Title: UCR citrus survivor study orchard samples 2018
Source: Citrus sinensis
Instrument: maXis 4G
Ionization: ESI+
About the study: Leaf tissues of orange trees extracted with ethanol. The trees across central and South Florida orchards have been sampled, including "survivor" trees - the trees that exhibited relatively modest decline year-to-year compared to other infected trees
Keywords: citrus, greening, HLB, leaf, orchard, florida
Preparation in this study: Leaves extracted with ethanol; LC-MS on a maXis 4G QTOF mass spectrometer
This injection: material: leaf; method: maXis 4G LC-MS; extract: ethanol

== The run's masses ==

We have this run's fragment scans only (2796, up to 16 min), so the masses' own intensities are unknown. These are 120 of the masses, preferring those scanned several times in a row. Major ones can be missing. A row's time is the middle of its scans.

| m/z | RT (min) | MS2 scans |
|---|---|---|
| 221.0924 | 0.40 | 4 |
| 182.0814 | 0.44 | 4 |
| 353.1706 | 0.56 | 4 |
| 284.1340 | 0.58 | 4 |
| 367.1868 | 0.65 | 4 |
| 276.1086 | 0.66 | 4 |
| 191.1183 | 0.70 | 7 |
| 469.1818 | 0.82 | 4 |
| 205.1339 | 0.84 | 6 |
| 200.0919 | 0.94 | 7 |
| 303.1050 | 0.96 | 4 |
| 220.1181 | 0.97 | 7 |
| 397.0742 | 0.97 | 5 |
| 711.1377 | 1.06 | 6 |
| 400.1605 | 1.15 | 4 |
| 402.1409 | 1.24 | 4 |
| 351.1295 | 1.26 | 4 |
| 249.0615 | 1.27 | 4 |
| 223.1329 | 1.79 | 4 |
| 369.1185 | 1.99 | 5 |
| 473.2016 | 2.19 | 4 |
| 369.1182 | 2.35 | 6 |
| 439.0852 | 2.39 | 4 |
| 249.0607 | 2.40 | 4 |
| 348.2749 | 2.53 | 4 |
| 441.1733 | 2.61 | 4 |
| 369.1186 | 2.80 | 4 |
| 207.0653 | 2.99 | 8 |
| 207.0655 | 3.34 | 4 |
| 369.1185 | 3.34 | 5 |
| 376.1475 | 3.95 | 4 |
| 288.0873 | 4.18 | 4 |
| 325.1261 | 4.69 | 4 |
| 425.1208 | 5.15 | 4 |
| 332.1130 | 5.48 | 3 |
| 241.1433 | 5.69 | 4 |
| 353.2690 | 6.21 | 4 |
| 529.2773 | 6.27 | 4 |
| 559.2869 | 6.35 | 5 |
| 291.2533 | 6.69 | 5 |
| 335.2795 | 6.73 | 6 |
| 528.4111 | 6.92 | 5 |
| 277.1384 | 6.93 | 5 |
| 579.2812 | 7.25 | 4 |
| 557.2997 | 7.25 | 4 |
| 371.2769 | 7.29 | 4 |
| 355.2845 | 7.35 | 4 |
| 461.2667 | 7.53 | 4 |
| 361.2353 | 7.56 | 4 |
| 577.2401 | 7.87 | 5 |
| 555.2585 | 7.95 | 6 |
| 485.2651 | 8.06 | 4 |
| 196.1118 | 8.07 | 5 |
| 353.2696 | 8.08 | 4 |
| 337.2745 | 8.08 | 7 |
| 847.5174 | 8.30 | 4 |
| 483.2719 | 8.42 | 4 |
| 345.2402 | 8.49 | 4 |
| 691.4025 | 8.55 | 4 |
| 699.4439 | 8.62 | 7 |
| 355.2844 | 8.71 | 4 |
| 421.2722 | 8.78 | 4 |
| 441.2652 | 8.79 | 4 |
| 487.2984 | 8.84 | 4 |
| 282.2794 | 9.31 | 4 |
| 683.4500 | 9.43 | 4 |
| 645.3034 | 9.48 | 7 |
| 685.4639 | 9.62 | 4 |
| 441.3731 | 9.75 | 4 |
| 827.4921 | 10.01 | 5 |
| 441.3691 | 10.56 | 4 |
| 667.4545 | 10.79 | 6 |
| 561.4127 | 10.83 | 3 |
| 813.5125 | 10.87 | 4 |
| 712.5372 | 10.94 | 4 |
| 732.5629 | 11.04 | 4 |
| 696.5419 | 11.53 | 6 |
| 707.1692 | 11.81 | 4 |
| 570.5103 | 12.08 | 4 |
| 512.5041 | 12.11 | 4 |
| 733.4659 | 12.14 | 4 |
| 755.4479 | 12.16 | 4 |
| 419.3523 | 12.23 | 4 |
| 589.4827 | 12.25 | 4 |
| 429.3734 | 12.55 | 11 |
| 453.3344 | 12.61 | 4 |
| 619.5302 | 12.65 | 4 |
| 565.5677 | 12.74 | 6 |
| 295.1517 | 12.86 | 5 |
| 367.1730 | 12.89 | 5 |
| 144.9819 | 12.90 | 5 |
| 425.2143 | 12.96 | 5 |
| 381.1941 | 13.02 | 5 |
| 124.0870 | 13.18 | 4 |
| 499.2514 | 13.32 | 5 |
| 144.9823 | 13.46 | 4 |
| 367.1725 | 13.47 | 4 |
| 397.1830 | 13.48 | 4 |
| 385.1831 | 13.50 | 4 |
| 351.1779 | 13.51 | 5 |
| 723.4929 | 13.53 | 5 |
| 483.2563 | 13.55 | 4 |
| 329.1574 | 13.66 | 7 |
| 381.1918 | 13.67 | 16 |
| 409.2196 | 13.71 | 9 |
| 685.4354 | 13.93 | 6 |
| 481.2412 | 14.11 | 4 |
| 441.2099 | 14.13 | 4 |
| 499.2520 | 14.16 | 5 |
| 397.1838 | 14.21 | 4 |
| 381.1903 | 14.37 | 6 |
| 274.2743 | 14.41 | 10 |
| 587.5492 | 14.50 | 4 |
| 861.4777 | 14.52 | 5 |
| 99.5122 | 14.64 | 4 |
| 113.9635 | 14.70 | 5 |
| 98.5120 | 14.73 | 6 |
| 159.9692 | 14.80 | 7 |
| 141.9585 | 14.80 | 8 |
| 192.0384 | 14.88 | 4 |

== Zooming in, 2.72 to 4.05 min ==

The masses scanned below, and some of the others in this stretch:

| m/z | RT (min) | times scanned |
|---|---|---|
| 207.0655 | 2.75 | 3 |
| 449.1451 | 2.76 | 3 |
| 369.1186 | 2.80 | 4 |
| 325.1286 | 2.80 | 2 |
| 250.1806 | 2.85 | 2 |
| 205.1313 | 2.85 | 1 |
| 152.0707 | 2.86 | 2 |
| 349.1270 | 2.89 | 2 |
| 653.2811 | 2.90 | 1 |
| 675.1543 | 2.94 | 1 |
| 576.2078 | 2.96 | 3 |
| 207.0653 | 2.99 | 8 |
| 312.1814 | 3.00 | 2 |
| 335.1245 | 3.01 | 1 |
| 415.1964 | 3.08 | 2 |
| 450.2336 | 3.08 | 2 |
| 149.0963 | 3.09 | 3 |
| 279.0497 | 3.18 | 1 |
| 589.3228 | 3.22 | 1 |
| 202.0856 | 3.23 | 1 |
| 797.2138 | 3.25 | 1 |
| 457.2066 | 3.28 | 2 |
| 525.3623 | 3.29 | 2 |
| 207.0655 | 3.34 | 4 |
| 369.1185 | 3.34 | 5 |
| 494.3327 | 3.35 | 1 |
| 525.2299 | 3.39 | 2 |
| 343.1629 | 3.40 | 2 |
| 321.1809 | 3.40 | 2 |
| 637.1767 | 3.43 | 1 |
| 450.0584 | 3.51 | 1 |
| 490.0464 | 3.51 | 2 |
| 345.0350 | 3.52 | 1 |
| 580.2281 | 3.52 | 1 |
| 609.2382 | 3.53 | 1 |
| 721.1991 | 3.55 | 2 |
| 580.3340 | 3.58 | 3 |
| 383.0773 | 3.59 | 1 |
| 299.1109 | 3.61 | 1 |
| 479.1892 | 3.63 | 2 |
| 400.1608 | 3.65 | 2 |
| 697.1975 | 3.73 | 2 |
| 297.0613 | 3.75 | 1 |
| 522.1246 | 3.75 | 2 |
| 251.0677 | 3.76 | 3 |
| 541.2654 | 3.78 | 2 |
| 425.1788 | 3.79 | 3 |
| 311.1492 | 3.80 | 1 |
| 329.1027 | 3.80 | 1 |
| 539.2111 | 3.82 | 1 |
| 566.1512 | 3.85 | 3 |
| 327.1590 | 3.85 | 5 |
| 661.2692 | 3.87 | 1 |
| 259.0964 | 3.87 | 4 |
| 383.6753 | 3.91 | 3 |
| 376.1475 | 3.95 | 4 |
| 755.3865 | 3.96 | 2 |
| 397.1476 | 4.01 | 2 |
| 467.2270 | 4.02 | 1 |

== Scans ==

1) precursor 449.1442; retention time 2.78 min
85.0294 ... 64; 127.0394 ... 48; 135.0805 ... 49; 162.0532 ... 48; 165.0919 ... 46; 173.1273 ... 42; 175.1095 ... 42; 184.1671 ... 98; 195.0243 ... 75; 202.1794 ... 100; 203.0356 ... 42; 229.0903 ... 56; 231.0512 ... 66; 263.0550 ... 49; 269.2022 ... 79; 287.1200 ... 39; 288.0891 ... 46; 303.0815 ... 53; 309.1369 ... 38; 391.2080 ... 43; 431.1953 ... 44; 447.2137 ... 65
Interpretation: Composition C22H25O10+; not identified further. This scan alone may not settle the call. Some main peaks are unassigned, so the spectrum may be mixed.

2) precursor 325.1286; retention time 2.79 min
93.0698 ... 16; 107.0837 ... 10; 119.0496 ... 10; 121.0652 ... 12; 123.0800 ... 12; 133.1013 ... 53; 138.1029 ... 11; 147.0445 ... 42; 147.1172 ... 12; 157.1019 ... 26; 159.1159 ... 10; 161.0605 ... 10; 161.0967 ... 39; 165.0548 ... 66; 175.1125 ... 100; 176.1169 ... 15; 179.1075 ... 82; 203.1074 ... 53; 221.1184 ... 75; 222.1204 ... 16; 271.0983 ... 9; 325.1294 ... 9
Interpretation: Ion C16H21O7+, likely [M+H]+ of C16H20O7; structure open. Confidence 0.83.
Peaks:
93.0698 C7H9+
119.0496 C8H7O+
121.0652 C8H9O+
123.0800 C8H11O+
133.1013 C10H13+ (C6H8O7 lost)
147.0445 C9H7O2+ (C7H14O5 lost)
147.1172 C11H15+ (C5H6O7 lost)
157.1019 C12H13+ (C4H8O7 lost)
159.1159 C12H15+ (C4H6O7 lost)
161.0605 C10H9O2+ (C6H12O5 lost)
161.0967 C11H13O+ (C5H8O6 lost)
165.0548 C9H9O3+ (C7H12O4 lost)
175.1125 C12H15O+ (C4H6O6 lost)
179.1075 C11H15O2+ (C5H6O5 lost)
203.1074 C13H15O2+ (C3H6O5 lost)
325.1294 C16H21O7+ precursor

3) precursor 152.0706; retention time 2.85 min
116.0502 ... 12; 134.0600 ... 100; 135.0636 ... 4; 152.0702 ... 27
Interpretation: [M+H]+ of C8H9NO2; best candidate, uncertain: N-Methylanthranilic Acid, CNc1ccccc1C(=O)O. Confidence 0.53.
Candidates for C8H9NO2 [M+H]+, with the chance of each:
N-Methylanthranilic Acid, CNc1ccccc1C(=O)O, p=53%
1,3-dihydroindole-2,2-diol, OC1(O)Cc2ccccc2N1, p=5%
other, p=42%
Peaks:
116.0502 C8H6N+ (2 H2O lost)
134.0600 C8H8NO+ (H2O lost)
152.0702 C8H10NO2+ precursor

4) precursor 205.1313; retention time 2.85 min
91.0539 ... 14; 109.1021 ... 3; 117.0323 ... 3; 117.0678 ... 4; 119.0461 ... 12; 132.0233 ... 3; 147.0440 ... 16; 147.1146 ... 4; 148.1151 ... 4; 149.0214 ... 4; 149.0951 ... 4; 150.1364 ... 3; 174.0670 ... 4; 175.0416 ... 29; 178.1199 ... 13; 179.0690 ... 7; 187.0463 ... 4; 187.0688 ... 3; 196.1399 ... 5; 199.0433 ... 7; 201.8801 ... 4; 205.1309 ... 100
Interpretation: Composition C10H18N2NaO+; not identified further. This scan alone may not settle the call.

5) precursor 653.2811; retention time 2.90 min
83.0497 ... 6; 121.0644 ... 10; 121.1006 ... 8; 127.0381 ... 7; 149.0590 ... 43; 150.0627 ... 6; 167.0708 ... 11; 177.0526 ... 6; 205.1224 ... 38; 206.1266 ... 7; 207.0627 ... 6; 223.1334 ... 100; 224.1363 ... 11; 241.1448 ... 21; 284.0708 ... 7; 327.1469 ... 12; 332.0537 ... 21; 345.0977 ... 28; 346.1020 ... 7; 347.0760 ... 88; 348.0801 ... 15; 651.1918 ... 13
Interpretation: Small ions: 167.0708 C9H11O3+, 121.1006 C9H13+, 83.0497 C5H7O+. No confident formula. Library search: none.

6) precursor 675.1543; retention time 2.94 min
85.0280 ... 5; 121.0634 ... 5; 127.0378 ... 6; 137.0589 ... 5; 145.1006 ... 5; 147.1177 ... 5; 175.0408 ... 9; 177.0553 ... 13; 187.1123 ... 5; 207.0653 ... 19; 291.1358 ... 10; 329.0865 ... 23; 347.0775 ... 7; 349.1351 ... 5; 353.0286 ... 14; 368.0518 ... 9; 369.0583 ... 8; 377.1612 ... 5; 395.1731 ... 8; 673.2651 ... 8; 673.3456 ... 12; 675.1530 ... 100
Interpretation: Composition C29H32NaO17+; not identified further. Confidence 0.96. Class: Flavonoids.
Peaks:
85.0280 C4H5O2+
137.0589 C8H9O2+
145.1006 C11H13+
147.1177 C11H15+
177.0553 C10H9O3+
187.1123 C13H15O+
207.0653 C11H11O4+
291.1358 C18H20NaO2+
329.0865 C14H17O9+
347.0775 C17H15O8+
369.0583 C17H14NaO8+
377.1612 C20H25O7+
675.1530 C29H32NaO17+ precursor

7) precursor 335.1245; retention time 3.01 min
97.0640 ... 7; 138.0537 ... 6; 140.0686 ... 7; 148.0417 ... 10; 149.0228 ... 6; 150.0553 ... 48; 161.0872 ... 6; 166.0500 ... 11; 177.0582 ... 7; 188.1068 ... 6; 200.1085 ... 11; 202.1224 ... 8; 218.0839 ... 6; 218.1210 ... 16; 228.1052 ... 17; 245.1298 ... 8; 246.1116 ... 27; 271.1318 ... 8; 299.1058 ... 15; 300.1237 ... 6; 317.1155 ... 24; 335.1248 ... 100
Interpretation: No confident formula. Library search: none.

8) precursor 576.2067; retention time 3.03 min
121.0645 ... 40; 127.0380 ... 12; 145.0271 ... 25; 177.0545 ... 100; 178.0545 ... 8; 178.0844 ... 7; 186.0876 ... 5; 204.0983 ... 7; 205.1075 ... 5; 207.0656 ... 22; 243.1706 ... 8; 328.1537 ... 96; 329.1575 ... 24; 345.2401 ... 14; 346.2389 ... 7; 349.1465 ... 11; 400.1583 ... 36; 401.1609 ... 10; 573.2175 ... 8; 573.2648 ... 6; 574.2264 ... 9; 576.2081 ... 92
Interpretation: Ion C28H34NO12+, likely [M+H]+ of C28H33NO12; structure open. Confidence 0.85.
Peaks:
121.0645 C8H9O+
127.0380 C6H7O3+
177.0545 C10H9O3+
205.1075 C9H17O5+
207.0656 C11H11O4+
328.1537 C19H22NO4+
349.1465 C25H19NO+•
400.1583 C18H26NO9+ (C10H8O3 lost)
576.2081 C28H34NO12+ precursor

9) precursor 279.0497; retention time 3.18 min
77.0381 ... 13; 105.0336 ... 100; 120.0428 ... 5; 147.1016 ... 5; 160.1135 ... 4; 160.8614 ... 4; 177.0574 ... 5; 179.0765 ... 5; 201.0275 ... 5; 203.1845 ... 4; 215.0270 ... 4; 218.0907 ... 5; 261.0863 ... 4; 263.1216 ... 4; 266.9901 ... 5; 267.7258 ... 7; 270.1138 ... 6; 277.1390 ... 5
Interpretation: Tentative composition C13H11O7+. Confidence 0.60.
Peaks:
77.0381 C6H5+
105.0336 C7H5O+ (C6H6O6 lost)

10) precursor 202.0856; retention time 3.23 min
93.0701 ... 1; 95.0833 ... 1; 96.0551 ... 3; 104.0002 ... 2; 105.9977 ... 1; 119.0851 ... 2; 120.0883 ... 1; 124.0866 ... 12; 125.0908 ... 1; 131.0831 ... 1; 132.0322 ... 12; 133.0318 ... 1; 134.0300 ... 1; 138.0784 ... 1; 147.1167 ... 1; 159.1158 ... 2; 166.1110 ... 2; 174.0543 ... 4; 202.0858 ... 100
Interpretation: [M+H]+ of C7H12ClN5; best candidate, uncertain: Simazine, CCN=c1nc(Cl)[nH]c(=NCC)[nH]1. Confidence 0.67.
Candidates for C7H12ClN5 [M+H]+, with the chance of each:
Simazine, CCN=c1nc(Cl)[nH]c(=NCC)[nH]1, p=67%
other, p=33%
Peaks:
96.0551 C4H6N3+ (C3H7ClN2 lost)
124.0866 C6H10N3+ (CH3ClN2 lost)
132.0322 C4H7ClN3+ (C3H6N2 lost)
174.0543 C5H9ClN5+ (C2H4 lost)
202.0858 C7H13ClN5+ precursor

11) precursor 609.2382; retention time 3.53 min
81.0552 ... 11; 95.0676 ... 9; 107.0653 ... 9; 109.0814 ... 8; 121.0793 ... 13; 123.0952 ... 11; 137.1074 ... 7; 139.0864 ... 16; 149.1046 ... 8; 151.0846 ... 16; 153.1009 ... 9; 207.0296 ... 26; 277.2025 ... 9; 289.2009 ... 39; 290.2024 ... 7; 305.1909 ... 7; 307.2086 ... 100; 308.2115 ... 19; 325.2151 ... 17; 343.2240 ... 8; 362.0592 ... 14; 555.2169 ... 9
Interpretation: Small ions: 137.1074 C8H13N2+. No confident formula. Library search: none.

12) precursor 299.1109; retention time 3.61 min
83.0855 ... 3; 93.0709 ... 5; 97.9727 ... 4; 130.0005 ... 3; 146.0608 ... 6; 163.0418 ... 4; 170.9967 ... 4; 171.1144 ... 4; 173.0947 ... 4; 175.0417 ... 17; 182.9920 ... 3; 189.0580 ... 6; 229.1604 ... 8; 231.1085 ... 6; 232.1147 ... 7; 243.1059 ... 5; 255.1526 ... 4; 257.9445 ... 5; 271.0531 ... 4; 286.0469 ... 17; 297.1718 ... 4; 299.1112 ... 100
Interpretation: Small ions: 83.0855 C6H11+. No confident formula. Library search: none.

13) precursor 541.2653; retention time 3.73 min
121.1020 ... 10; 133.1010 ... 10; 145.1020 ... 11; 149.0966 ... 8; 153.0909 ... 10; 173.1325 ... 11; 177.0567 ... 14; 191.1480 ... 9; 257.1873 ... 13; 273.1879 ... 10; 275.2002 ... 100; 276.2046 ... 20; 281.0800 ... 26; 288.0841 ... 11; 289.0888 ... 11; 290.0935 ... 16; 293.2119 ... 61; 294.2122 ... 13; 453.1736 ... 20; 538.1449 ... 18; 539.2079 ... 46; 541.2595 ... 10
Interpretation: Composition C27H41O11+; not identified further. This scan alone may not settle the call. Confidence 0.91.
Peaks:
121.1020 C9H13+
133.1010 C10H13+
145.1020 C11H13+
149.0966 C10H13O+
153.0909 C9H13O2+
173.1325 C13H17+
275.2002 C18H27O2+
281.0800 C17H13O4+
288.0841 C12H16O8+•
290.0935 C19H14O3+•
293.2119 C18H29O3+
453.1736 C22H29O10+ (C5H12O lost)
541.2595 C27H41O11+ precursor

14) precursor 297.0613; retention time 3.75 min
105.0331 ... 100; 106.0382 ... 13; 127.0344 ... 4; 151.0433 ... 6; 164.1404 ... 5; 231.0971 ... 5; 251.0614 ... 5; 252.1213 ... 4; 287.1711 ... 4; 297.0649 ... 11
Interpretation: Tentative composition C13H13O8+. Another ion of the same compound would help confirm this. Confidence 0.71.
Peaks:
105.0331 C7H5O+ (C6H8O7 lost)

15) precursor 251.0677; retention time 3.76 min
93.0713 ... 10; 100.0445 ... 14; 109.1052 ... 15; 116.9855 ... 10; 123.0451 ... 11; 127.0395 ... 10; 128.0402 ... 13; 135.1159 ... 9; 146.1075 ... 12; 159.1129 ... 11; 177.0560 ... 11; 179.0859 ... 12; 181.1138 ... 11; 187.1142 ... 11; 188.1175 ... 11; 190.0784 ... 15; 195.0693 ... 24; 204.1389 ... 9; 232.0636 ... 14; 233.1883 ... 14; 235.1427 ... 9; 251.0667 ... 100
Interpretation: Small ions: 159.1129 C7H15N2O2+, 127.0395 C6H7O3+. No confident formula. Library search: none.

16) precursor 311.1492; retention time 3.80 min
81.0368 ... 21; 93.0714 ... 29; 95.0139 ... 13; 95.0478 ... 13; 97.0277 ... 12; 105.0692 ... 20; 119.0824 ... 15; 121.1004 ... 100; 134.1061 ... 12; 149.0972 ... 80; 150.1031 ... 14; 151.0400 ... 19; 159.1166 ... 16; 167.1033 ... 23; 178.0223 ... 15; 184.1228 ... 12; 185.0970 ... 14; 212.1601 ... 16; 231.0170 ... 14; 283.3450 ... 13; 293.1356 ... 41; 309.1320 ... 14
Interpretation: Precursor loses C6H10O5 to 149.0972. Small ions: 159.1166 C12H15+, 121.1004 C9H13+, 105.0692 C8H9+. No confident formula. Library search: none.

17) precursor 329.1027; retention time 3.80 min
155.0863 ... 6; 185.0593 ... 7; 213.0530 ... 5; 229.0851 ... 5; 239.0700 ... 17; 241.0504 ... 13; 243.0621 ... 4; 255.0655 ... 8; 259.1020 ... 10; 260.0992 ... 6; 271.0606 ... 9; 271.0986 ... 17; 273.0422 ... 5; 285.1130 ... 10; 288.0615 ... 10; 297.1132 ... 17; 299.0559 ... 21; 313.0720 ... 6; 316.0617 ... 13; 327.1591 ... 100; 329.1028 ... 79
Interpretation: Tentative composition C18H17O6+.

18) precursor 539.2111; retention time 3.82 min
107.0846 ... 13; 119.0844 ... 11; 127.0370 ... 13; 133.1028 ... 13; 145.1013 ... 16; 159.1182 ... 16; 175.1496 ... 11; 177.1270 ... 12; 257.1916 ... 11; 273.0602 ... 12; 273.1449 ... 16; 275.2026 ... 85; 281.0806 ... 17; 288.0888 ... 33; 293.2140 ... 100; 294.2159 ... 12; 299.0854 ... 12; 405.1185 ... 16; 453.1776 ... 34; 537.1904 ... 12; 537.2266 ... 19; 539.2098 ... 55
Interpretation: Small ions: 145.1013 C11H13+. No confident formula. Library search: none.

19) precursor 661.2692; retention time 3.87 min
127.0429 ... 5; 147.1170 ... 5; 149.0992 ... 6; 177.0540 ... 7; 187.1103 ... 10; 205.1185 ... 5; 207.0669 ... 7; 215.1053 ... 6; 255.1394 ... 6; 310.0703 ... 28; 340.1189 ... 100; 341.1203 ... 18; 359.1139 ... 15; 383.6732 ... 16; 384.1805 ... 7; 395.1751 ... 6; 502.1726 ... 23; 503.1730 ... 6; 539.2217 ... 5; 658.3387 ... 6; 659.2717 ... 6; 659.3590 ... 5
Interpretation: Composition C30H45O16+; not identified further. This scan alone may not settle the call. Some main peaks are unassigned, so the spectrum may be mixed.

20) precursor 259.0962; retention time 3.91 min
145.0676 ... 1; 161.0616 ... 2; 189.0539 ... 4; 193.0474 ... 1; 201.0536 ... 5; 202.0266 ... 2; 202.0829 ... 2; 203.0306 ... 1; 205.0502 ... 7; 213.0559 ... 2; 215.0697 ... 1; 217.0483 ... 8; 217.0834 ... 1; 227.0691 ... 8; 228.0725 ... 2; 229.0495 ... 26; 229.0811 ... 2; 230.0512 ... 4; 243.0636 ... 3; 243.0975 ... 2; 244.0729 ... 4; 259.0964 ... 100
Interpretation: Ion C15H15O4+, likely [M+H]+ of C15H14O4; structure open. Confidence 0.89. Class: Coumarins and derivatives.
Candidates for C15H14O4 [M+H]+, with the chance of each:
Xanthoxyletin, COc1c2c(cc3oc(=O)ccc13)OC(C)(C)C=C2, p=24%
5-Methoxyseselin, COc1cc2c(c3oc(=O)ccc13)C=CC(C)(C)O2, p=7%
other, p=69%
Peaks:
189.0539 C11H9O3+ (C4H6O lost)
201.0536 C12H9O3+ (C3H6O lost)
205.0502 C11H9O4+ (C4H6 lost)
215.0697 C13H11O3+ (C2H4O lost)
227.0691 C14H11O3+ (CH4O lost)
229.0495 C13H9O4+ (C2H6 lost)
244.0729 C14H12O4+•
259.0964 C15H15O4+ precursor

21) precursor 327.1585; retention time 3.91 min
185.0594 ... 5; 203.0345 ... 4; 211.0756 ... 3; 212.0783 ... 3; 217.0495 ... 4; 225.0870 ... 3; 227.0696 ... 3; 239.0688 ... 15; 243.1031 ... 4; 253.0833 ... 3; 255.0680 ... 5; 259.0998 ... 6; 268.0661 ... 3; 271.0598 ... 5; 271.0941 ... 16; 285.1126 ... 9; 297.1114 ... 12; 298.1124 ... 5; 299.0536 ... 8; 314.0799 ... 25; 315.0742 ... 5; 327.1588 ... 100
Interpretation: Composition C20H23O4+; not identified further. This scan alone may not settle the call.

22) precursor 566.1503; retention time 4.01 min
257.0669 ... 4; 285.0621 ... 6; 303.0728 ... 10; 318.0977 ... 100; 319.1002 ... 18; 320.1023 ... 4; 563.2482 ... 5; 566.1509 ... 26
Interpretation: Ion C25H28NO14+, likely [M+H]+ of C25H27NO14; structure open. Confidence 0.72.
Peaks:
257.0669 C11H13O7+
318.0977 C16H16NO6+
566.1509 C25H28NO14+ precursor

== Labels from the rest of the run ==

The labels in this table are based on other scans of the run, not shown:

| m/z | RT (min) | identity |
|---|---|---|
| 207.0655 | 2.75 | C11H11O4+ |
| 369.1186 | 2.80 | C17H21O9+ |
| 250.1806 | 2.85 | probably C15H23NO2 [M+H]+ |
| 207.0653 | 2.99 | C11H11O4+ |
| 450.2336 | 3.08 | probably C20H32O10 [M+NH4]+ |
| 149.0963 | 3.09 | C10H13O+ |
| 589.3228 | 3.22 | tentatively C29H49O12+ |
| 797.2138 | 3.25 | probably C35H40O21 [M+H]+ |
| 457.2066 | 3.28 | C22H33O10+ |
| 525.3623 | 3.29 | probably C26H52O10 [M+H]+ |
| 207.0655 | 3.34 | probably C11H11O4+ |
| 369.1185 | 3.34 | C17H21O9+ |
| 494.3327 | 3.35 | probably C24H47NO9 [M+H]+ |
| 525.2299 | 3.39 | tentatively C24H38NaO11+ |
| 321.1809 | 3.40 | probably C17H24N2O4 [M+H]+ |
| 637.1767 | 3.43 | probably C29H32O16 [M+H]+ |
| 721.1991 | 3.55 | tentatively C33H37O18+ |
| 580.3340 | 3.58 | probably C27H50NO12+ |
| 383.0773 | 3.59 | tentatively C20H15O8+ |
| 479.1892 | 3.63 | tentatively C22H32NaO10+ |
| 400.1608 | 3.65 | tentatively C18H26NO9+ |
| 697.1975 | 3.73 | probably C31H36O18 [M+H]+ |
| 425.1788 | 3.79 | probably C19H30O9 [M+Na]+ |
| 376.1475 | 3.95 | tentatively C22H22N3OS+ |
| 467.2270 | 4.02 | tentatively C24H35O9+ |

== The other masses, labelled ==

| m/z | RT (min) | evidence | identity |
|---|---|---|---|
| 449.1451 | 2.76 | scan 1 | probably C22H25O10+ (the spectrum may be mixed) |
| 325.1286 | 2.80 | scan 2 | probably C16H20O7 [M+H]+ |
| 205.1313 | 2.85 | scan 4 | probably C10H18N2NaO+ |
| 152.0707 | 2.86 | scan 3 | tentatively N-Methylanthranilic Acid, C8H9NO2 [M+H]+ |
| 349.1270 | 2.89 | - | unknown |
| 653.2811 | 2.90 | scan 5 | unknown |
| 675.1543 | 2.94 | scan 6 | C29H32NaO17+ |
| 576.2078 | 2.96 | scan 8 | probably C28H33NO12 [M+H]+ |
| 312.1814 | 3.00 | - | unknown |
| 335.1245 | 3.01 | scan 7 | unknown |
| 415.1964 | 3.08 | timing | probably [M+H-H2O]+ of the molecule that gives 450.2336 (C20H32O10) |
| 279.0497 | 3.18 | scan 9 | tentatively C13H11O7+ |
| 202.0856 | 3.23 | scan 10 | tentatively Simazine, C7H12ClN5 [M+H]+ |
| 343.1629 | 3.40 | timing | probably [M+Na]+ of the molecule that gives 321.1809 (C17H24N2O4) |
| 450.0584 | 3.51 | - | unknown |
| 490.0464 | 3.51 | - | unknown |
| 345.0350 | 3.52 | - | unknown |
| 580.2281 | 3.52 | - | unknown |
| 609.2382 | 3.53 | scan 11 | unknown |
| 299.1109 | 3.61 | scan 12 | unknown |
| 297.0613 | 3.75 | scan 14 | tentatively C13H13O8+ |
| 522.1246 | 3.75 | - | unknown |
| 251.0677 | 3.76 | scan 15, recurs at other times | unknown (perhaps background, or a peak's tail) |
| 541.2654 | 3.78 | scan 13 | probably C27H41O11+ |
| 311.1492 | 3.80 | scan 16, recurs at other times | unknown (perhaps background, or a peak's tail) |
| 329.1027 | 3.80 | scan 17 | tentatively C18H17O6+ |
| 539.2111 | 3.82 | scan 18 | unknown |
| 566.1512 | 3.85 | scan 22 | probably C25H27NO14 [M+H]+ |
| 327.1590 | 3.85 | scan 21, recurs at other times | probably C20H23O4+ (perhaps background, or a peak's tail) |
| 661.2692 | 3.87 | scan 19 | probably C30H45O16+ (the spectrum may be mixed) |
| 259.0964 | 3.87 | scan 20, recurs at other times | probably C15H14O4 [M+H]+ (perhaps background, or a peak's tail) |
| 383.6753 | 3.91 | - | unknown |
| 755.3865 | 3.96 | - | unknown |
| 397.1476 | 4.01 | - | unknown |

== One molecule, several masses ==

- At 3.08 min, 2 masses probably come from one molecule, C20H32O10: 450.2336 [M+NH4]+ and 415.1964 [M+H-H2O]+.
- At 3.40 min, 2 masses probably come from one molecule, C17H24N2O4: 321.1809 [M+H]+ and 343.1629 [M+Na]+.